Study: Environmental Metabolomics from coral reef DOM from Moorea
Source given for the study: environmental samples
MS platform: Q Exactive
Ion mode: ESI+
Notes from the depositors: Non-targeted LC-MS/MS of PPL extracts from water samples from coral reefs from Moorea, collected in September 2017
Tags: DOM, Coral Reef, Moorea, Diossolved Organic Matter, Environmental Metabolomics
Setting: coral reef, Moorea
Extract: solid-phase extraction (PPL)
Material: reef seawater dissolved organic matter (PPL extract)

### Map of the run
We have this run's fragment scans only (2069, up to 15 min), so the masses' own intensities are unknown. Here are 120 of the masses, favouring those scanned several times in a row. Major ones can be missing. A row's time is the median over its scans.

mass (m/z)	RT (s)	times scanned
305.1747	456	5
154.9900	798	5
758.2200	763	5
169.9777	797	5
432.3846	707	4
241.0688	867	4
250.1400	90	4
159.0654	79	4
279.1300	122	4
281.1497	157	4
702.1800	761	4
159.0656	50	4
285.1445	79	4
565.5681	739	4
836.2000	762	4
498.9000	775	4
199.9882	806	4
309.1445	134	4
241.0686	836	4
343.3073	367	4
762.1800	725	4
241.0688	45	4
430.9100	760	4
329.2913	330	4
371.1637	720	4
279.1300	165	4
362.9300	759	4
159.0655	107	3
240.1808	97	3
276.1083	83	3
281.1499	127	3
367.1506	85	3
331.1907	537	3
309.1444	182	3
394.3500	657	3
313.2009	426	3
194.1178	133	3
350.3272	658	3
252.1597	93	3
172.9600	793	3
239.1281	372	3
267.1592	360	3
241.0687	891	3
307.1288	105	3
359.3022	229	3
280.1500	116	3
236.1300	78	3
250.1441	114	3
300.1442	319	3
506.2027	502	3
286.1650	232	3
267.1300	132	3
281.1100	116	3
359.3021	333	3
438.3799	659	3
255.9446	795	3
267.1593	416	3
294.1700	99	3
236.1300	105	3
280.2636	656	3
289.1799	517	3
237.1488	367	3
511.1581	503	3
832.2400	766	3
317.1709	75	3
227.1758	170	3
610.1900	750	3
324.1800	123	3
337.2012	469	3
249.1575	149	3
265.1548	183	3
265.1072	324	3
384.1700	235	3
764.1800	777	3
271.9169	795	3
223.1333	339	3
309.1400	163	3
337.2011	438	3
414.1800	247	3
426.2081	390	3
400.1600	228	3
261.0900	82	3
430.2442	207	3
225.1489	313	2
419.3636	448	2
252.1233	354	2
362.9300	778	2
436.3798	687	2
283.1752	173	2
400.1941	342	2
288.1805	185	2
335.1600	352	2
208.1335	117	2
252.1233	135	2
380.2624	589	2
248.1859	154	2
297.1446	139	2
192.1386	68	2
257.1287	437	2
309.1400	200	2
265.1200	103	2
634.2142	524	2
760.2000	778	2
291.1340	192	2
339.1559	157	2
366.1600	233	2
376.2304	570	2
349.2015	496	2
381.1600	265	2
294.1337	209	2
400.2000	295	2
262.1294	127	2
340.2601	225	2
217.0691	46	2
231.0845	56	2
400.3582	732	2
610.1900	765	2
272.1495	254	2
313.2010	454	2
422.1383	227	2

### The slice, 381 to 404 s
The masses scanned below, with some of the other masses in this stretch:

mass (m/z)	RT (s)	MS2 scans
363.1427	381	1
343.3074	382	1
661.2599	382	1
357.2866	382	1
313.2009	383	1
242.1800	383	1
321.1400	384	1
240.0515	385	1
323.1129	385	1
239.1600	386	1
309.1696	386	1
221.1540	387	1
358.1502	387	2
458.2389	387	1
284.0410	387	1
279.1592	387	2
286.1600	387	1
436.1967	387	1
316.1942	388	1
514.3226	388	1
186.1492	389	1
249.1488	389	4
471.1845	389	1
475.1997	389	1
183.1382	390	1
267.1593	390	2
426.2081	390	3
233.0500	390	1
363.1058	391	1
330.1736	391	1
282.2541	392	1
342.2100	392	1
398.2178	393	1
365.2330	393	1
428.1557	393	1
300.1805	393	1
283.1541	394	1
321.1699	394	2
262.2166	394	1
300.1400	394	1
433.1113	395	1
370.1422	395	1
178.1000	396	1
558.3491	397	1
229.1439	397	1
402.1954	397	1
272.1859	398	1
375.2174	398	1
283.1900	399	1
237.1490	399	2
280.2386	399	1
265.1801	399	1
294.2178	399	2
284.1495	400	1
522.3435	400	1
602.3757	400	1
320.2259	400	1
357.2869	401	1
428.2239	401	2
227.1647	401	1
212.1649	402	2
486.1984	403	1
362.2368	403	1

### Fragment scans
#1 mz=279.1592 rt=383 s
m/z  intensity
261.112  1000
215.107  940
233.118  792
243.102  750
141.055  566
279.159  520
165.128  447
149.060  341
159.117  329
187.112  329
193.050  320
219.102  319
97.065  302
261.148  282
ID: Ion formula C16H23O4+; adduct and structure open.
Annotated peaks:
97.065: C6H9O+
141.055: C7H9O3+
149.060: C9H9O2+
159.117: C12H15+
165.128: C11H17O+
187.112: C13H15O+
193.050: C10H9O4+
215.107: C14H15O2+
219.102: C13H15O3+
233.118: C14H17O3+
261.148: C16H21O3+
279.159: C16H23O4+ precursor

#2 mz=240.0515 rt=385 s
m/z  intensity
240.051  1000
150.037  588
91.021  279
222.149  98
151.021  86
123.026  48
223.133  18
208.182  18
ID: Best ion formula, uncertain: C11H14NOS2+.
Annotated peaks:
91.021: C3H7OS+
123.026: C7H7S+
150.037: C8H8NS+
151.021: C8H7OS+
240.051: C11H14NOS2+ precursor

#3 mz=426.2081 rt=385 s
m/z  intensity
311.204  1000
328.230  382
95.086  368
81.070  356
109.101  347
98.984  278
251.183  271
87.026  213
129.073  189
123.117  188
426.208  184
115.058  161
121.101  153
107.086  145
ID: Precursor loses H3PO4 to 328.230. Fragments with one fitting formula: 123.117 C9H15+, 121.101 C9H13+, 109.101 C8H13+, 107.086 C8H11+, 95.086 C7H11+, 81.070 C6H9+. No formula scored well. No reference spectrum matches.

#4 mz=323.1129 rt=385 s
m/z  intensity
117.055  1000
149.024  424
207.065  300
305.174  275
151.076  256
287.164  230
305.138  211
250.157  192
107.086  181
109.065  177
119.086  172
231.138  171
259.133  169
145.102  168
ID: Best ion formula, uncertain: C16H19O7+.
Annotated peaks:
107.086: C8H11+
109.065: C7H9O+
117.055: C5H9O3+
119.086: C9H11+
145.102: C11H13+
149.024: C8H5O3+
151.076: C9H11O2+
207.065: C11H11O4+

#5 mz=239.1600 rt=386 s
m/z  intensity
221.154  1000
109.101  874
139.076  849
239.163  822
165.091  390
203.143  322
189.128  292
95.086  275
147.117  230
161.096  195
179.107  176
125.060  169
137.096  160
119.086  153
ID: No formula scored well. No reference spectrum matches.

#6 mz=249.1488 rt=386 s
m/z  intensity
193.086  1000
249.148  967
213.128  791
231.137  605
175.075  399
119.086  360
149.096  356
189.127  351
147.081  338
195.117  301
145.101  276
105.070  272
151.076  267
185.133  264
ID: Ion formula C15H21O3+; adduct and structure open.
Annotated peaks:
105.070: C8H9+
119.086: C9H11+
145.101: C11H13+
147.081: C10H11O+
149.096: C10H13O+
151.076: C9H11O2+
175.075: C11H11O2+
185.133: C14H17+
189.127: C13H17O+
193.086: C11H13O3+
195.117: C15H15+
213.128: C15H17O+
231.137: C15H19O2+
249.148: C15H21O3+ precursor

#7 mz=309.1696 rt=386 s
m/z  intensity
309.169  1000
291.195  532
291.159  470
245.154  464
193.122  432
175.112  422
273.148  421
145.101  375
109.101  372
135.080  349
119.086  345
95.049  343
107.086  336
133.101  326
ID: Ion C17H25O5+, likely [M+H]+ of C17H24O5; structure open.
Annotated peaks:
95.049: C6H7O+
107.086: C8H11+
109.101: C8H13+
119.086: C9H11+
133.101: C10H13+
135.080: C9H11O+
145.101: C11H13+
175.112: C12H15O+
193.122: C12H17O2+
245.154: C16H21O2+
273.148: C17H21O3+
291.159: C17H23O4+
309.169: C17H25O5+ precursor

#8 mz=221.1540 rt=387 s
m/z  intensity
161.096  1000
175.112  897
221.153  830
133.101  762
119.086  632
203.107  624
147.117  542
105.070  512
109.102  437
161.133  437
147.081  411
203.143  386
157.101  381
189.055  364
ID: Ion formula C14H21O2+; adduct and structure open.
Annotated peaks:
105.070: C8H9+
109.102: C8H13+
119.086: C9H11+
133.101: C10H13+
147.081: C10H11O+
147.117: C11H15+
157.101: C12H13+
161.096: C11H13O+
161.133: C12H17+
175.112: C12H15O+
203.143: C14H19O+
221.153: C14H21O2+ precursor

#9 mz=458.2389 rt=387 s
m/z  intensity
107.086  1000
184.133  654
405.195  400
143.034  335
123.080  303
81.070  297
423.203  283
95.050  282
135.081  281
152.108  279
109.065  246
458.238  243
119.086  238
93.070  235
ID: Best ion formula, uncertain: C22H36NO9+.
Annotated peaks:
81.070: C6H9+
93.070: C7H9+
95.050: C6H7O+
107.086: C8H11+
109.065: C7H9O+
119.086: C9H11+
123.080: C8H11O+
135.081: C9H11O+
143.034: C6H7O4+
152.108: C9H14NO+
184.133: C10H18NO2+
423.203: C22H31O8+
458.238: C22H36NO9+ precursor

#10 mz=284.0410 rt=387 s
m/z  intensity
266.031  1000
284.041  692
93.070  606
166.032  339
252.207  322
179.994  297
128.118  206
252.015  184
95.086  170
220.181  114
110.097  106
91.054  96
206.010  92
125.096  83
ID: Precursor loses H2O to 266.031, CH4O to 252.015. Tentative formulas, best first: C12H14NO3S2+ 0.72. Top candidate: [M+H]+ of C12H13NO3S2. If C12H14NO3S2+: assigned ions: 266.031 C12H12NO2S2+, 252.015 C11H10NO2S2+, 206.010 C10H8NS2+, 179.994 C8H6NS2+, 166.032 C8H8NOS+, 95.086 C7H11+, 93.070 C7H9+, 91.054 C7H7+. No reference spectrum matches.

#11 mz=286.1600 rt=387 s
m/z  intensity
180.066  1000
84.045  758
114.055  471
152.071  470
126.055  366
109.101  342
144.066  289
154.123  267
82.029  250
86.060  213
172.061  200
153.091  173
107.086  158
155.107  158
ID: Fragments with one fitting formula: 155.107 C9H15O2+, 154.123 C9H16NO+, 153.091 C9H13O2+, 152.071 C8H10NO2+, 126.055 C6H8NO2+, 114.055 C5H8NO2+, 109.101 C8H13+, 107.086 C8H11+, 86.060 C4H8NO+, 84.045 C4H6NO+, 82.029 C4H4NO+. No formula scored well. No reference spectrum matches.

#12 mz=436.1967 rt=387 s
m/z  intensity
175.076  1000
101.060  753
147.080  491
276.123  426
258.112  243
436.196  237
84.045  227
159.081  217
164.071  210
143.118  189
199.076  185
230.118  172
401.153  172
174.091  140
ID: Best ion formula, uncertain: C22H30NO8+.
Annotated peaks:
101.060: C5H9O2+
147.080: C10H11O+
159.081: C11H11O+
164.071: C9H10NO2+
174.091: C11H12NO+
175.076: C11H11O2+
199.076: C13H11O2+
230.118: C14H16NO2+
258.112: C15H16NO3+
276.123: C15H18NO4+
436.196: C22H30NO8+ precursor

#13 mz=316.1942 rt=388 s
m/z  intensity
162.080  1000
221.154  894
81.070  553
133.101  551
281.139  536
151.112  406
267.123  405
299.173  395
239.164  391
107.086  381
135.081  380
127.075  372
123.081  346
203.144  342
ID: Fragments with one fitting formula: 151.112 C10H15O+, 127.075 C7H11O2+, 123.081 C8H11O+, 107.086 C8H11+, 81.070 C6H9+. No formula scored well. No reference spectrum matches.

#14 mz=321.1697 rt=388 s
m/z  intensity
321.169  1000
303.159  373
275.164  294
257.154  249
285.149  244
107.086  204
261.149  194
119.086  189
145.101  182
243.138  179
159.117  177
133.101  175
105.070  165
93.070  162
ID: Ion C18H25O5+, likely [M+H]+ of C18H24O5; structure open.
Annotated peaks:
93.070: C7H9+
105.070: C8H9+
107.086: C8H11+
119.086: C9H11+
133.101: C10H13+
145.101: C11H13+
159.117: C12H15+
243.138: C16H19O2+
257.154: C17H21O2+
261.149: C16H21O3+
275.164: C17H23O3+
285.149: C18H21O3+
303.159: C18H23O4+
321.169: C18H25O5+ precursor

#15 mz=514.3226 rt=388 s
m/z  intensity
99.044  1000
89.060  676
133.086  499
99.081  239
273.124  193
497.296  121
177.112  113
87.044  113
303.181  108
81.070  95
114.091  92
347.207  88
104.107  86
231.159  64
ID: Ion C23H48NO11+, likely [M+NH4]+ of C23H44O11; structure open.
Annotated peaks:
81.070: C6H9+
87.044: C4H7O2+
89.060: C4H9O2+
99.044: C5H7O2+
99.081: C6H11O+
133.086: C6H13O3+
177.112: C8H17O4+
231.159: C12H23O4+
497.296: C23H45O11+

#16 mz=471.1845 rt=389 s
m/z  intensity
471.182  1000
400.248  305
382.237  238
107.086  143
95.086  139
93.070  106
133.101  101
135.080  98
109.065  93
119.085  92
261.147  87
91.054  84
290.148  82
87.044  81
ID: Fragments with one fitting formula: 135.080 C9H11O+, 119.085 C9H11+, 109.065 C7H9O+, 107.086 C8H11+, 95.086 C7H11+, 93.070 C7H9+, 91.054 C7H7+, 87.044 C4H7O2+. No formula scored well. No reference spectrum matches.

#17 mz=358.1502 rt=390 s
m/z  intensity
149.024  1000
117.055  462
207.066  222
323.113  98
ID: Ion C16H24NO8+, likely [M+NH4]+ of C16H20O8; structure open. Likely class: Benzene and substituted derivatives.
Annotated peaks:
117.055: C5H9O3+
149.024: C8H5O3+
207.066: C11H11O4+
323.113: C16H19O7+

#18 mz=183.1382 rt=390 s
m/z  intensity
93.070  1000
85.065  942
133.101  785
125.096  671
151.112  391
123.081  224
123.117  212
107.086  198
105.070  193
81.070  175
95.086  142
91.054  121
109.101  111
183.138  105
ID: Ion formula C11H19O2+; adduct and structure open.
Annotated peaks:
81.070: C6H9+
85.065: C5H9O+
91.054: C7H7+
93.070: C7H9+
95.086: C7H11+
105.070: C8H9+
107.086: C8H11+
109.101: C8H13+
123.081: C8H11O+
123.117: C9H15+
125.096: C8H13O+
133.101: C10H13+
151.112: C10H15O+
183.138: C11H19O2+ precursor

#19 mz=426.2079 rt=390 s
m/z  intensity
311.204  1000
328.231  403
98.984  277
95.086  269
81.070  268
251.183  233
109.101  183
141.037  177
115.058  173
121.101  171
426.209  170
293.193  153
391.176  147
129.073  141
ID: Precursor loses H3PO4 to 328.231. Fragments with one fitting formula: 121.101 C9H13+, 109.101 C8H13+, 95.086 C7H11+, 81.070 C6H9+. No formula scored well. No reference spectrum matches.

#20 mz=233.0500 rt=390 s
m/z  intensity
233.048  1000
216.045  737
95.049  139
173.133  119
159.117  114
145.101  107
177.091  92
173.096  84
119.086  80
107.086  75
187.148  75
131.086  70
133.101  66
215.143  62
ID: Ion C12H10ClN2O+, likely [M+H]+ of C12H9ClN2O; structure open.
Annotated peaks:
95.049: C6H7O+
216.045: C12H9ClN2+•
233.048: C12H10ClN2O+ precursor

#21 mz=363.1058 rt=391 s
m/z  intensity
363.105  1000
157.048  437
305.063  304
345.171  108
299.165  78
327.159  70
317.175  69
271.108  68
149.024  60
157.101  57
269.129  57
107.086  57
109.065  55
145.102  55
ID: Appears at about the same time as scan 17, and the two masses fit one molecule, C16H20O8, as [M+NH4]+ there and [M+Na]+ here. That would make the ion C16H20NaO8+.
Annotated peaks:
107.086: C8H11+
109.065: C7H9O+
145.102: C11H13+
149.024: C8H5O3+
157.048: C5H10NaO4+
157.101: C12H13+
305.063: C13H14NaO7+
363.105: C16H20NaO8+ precursor

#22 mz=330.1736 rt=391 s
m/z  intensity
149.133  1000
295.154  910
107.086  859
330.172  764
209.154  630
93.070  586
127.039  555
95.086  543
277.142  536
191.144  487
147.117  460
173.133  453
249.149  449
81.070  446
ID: Ion C16H28NO4S+, likely [M+H]+ of C16H27NO4S; structure open.
Annotated peaks:
81.070: C6H9+
93.070: C7H9+
95.086: C7H11+
107.086: C8H11+
127.039: C6H7O3+
147.117: C11H15+
149.133: C11H17+
173.133: C13H17+
191.144: C13H19O+
209.154: C13H21O2+
249.149: C15H21O3+
330.172: C16H28NO4S+ precursor

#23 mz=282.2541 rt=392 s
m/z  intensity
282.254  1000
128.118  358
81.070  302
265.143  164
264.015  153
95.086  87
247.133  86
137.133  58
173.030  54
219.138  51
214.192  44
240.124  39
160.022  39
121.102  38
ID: Precursor loses C5H8 to 214.192. Fragments with one fitting formula: 137.133 C10H17+, 128.118 C6H14N3+, 121.102 C9H13+, 95.086 C7H11+, 81.070 C6H9+. No formula scored well. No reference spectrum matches.

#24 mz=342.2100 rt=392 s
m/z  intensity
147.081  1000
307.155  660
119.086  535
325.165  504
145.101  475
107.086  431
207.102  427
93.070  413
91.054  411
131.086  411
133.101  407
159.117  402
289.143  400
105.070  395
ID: Best ion formula, uncertain: C18H32NO3S+.
Annotated peaks:
91.054: C7H7+
93.070: C7H9+
105.070: C8H9+
107.086: C8H11+
119.086: C9H11+
131.086: C10H11+
133.101: C10H13+
145.101: C11H13+
147.081: C10H11O+
159.117: C12H15+
207.102: C12H15O3+

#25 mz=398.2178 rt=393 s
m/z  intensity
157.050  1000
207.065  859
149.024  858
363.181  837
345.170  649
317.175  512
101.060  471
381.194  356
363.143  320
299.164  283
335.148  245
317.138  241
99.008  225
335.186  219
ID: Ion C20H32NO7+, likely [M+NH4]+ of C20H28O7; structure open.
Annotated peaks:
99.008: C4H3O3+
101.060: C5H9O2+
149.024: C8H5O3+
157.050: C7H9O4+
207.065: C11H11O4+
299.164: C19H23O3+
317.138: C18H21O5+
317.175: C19H25O4+
335.186: C19H27O5+
345.170: C20H25O5+
363.181: C20H27O6+

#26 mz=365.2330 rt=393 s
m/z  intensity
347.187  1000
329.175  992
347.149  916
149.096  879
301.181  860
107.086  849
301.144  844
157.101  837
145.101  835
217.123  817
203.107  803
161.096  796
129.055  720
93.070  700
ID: Best ion formula, uncertain: C21H33O5+.
Candidates for C21H32O5 [M+H]+, with the chance of each:
0.29 20alpha-Dihydrocortisol, CC12CCC(=O)C=C1CCC1C2C(O)CC2(C)C1CCC2(O)C(O)CO
0.71 other
Annotated peaks:
93.070: C7H9+
107.086: C8H11+
129.055: C6H9O3+
145.101: C11H13+
149.096: C10H13O+
157.101: C12H13+
161.096: C11H13O+
203.107: C13H15O2+
217.123: C14H17O2+
301.181: C19H25O3+

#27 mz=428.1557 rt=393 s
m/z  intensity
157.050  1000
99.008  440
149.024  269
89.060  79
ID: Ion C19H26NO10+, likely [M+NH4]+ of C19H22O10; structure open. This ion alone may not settle the call.
Annotated peaks:
89.060: C4H9O2+
99.008: C4H3O3+
149.024: C8H5O3+
157.050: C7H9O4+

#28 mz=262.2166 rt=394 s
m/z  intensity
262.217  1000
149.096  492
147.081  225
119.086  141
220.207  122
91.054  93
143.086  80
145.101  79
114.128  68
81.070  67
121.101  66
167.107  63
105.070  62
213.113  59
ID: Ion formula C17H28NO+; adduct and structure open.
Annotated peaks:
81.070: C6H9+
91.054: C7H7+
105.070: C8H9+
114.128: C7H16N+
119.086: C9H11+
121.101: C9H13+
143.086: C11H11+
145.101: C11H13+
147.081: C10H11O+
149.096: C10H13O+
220.207: C15H26N+
262.217: C17H28NO+ precursor

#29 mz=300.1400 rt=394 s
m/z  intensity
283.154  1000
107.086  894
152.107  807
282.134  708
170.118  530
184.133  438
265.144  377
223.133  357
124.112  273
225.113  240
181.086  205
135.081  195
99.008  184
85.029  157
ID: Fragments with one fitting formula: 170.118 C9H16NO2+, 135.081 C9H11O+, 124.112 C8H14N+, 107.086 C8H11+, 99.008 C4H3O3+, 85.029 C4H5O2+. No formula scored well. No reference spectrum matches.

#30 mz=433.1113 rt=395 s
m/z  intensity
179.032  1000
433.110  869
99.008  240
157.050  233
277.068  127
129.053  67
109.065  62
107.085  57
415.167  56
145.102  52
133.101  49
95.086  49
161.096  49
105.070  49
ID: Comes out with scan 27, and together they fit one molecule, C19H22O10, as [M+NH4]+ there and [M+Na]+ here. So this ion is probably C19H22NaO10+.
Annotated peaks:
95.086: C7H11+
99.008: C4H3O3+
105.070: C8H9+
107.085: C8H11+
109.065: C7H9O+
129.053: C4H10NaO3+
133.101: C10H13+
145.102: C11H13+
157.050: C7H9O4+
161.096: C11H13O+
179.032: C7H8NaO4+
277.068: C12H14NaO6+
433.110: C19H22NaO10+ precursor

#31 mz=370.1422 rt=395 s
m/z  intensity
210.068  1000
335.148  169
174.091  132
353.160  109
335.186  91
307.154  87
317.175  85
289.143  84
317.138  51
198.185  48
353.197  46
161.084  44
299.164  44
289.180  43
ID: Best ion formula, uncertain: C18H25ClNO5+.
Annotated peaks:
174.091: C11H12NO+
210.068: C11H13ClNO+
289.143: C17H21O4+
289.180: C18H25O3+
307.154: C17H23O5+

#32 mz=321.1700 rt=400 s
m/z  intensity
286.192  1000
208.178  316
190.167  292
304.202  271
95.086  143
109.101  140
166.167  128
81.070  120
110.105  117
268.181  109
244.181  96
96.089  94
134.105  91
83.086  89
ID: Ion formula C18H25O5+; adduct and structure open. A better scan would help confirm this. Some main peaks are unassigned, so the spectrum may be mixed.

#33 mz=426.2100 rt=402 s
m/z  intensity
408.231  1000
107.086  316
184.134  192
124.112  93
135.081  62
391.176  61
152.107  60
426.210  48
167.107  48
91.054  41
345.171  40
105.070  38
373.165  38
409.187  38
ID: Fragments with one fitting formula: 152.107 C9H14NO+, 135.081 C9H11O+, 124.112 C8H14N+, 107.086 C8H11+. No formula scored well. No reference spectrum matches.

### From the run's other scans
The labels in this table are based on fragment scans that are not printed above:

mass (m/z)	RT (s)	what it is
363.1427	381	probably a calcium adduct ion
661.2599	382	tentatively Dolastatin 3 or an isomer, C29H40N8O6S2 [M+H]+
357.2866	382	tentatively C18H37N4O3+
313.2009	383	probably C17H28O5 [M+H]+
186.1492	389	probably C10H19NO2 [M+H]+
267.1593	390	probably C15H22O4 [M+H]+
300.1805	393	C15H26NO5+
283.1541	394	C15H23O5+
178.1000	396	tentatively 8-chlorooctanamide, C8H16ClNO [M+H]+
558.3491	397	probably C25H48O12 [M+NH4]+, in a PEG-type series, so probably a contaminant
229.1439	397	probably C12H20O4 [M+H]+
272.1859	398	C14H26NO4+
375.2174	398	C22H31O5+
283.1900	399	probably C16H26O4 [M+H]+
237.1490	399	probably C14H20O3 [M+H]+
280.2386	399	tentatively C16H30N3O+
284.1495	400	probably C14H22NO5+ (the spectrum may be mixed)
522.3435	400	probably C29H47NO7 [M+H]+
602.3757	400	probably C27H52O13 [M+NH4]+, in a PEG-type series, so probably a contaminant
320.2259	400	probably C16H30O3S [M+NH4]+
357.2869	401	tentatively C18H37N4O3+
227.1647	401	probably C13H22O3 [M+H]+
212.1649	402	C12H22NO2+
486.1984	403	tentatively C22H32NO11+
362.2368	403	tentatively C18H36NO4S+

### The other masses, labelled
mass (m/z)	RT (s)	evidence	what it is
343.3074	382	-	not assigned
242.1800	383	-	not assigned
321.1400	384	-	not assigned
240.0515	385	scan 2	tentatively C11H14NOS2+
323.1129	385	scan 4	tentatively C16H19O7+
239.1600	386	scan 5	not assigned
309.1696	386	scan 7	probably C17H24O5 [M+H]+
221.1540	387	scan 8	C14H21O2+
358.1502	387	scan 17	probably C16H20O8 [M+NH4]+
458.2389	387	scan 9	tentatively C22H36NO9+
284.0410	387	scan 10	not assigned
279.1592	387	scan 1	C16H23O4+
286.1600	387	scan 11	not assigned
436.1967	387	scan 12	tentatively C22H30NO8+
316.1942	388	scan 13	not assigned
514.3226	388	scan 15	probably C23H44O11 [M+NH4]+, in a PEG-type series, so probably a contaminant
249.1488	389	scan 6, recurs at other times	C15H21O3+ (perhaps background, or a peak's tail)
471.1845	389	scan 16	not assigned
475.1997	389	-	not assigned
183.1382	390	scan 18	C11H19O2+
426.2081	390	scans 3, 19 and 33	not assigned
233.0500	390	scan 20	probably C12H9ClN2O [M+H]+
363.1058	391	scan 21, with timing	probably [M+Na]+ of the molecule that gives 358.1502 (C16H20O8)
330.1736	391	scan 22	probably C16H27NO4S [M+H]+
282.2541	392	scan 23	not assigned
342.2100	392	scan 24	tentatively C18H32NO3S+
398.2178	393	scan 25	probably C20H28O7 [M+NH4]+
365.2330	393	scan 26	tentatively C21H33O5+
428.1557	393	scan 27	probably C19H22O10 [M+NH4]+
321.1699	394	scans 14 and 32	probably C18H24O5 [M+H]+
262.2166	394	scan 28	C17H28NO+
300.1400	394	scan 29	not assigned
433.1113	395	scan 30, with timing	probably [M+Na]+ of the molecule that gives 428.1557 (C19H22O10)
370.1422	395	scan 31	tentatively C18H25ClNO5+
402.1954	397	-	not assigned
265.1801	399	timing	probably [M+H-H2O]+ of the molecule that gives 283.1900 (C16H26O4)
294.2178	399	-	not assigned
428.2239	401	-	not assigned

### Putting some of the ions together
- At 387 s, 2 masses probably come from one molecule, C16H20O8: 358.1502 [M+NH4]+ and 363.1058 [M+Na]+.
- At 393 s, 2 masses probably come from one molecule, C19H22O10: 428.1557 [M+NH4]+ and 433.1113 [M+Na]+.
- At 399 s, 2 masses probably come from one molecule, C16H26O4: 283.1900 [M+H]+ and 265.1801 [M+H-H2O]+.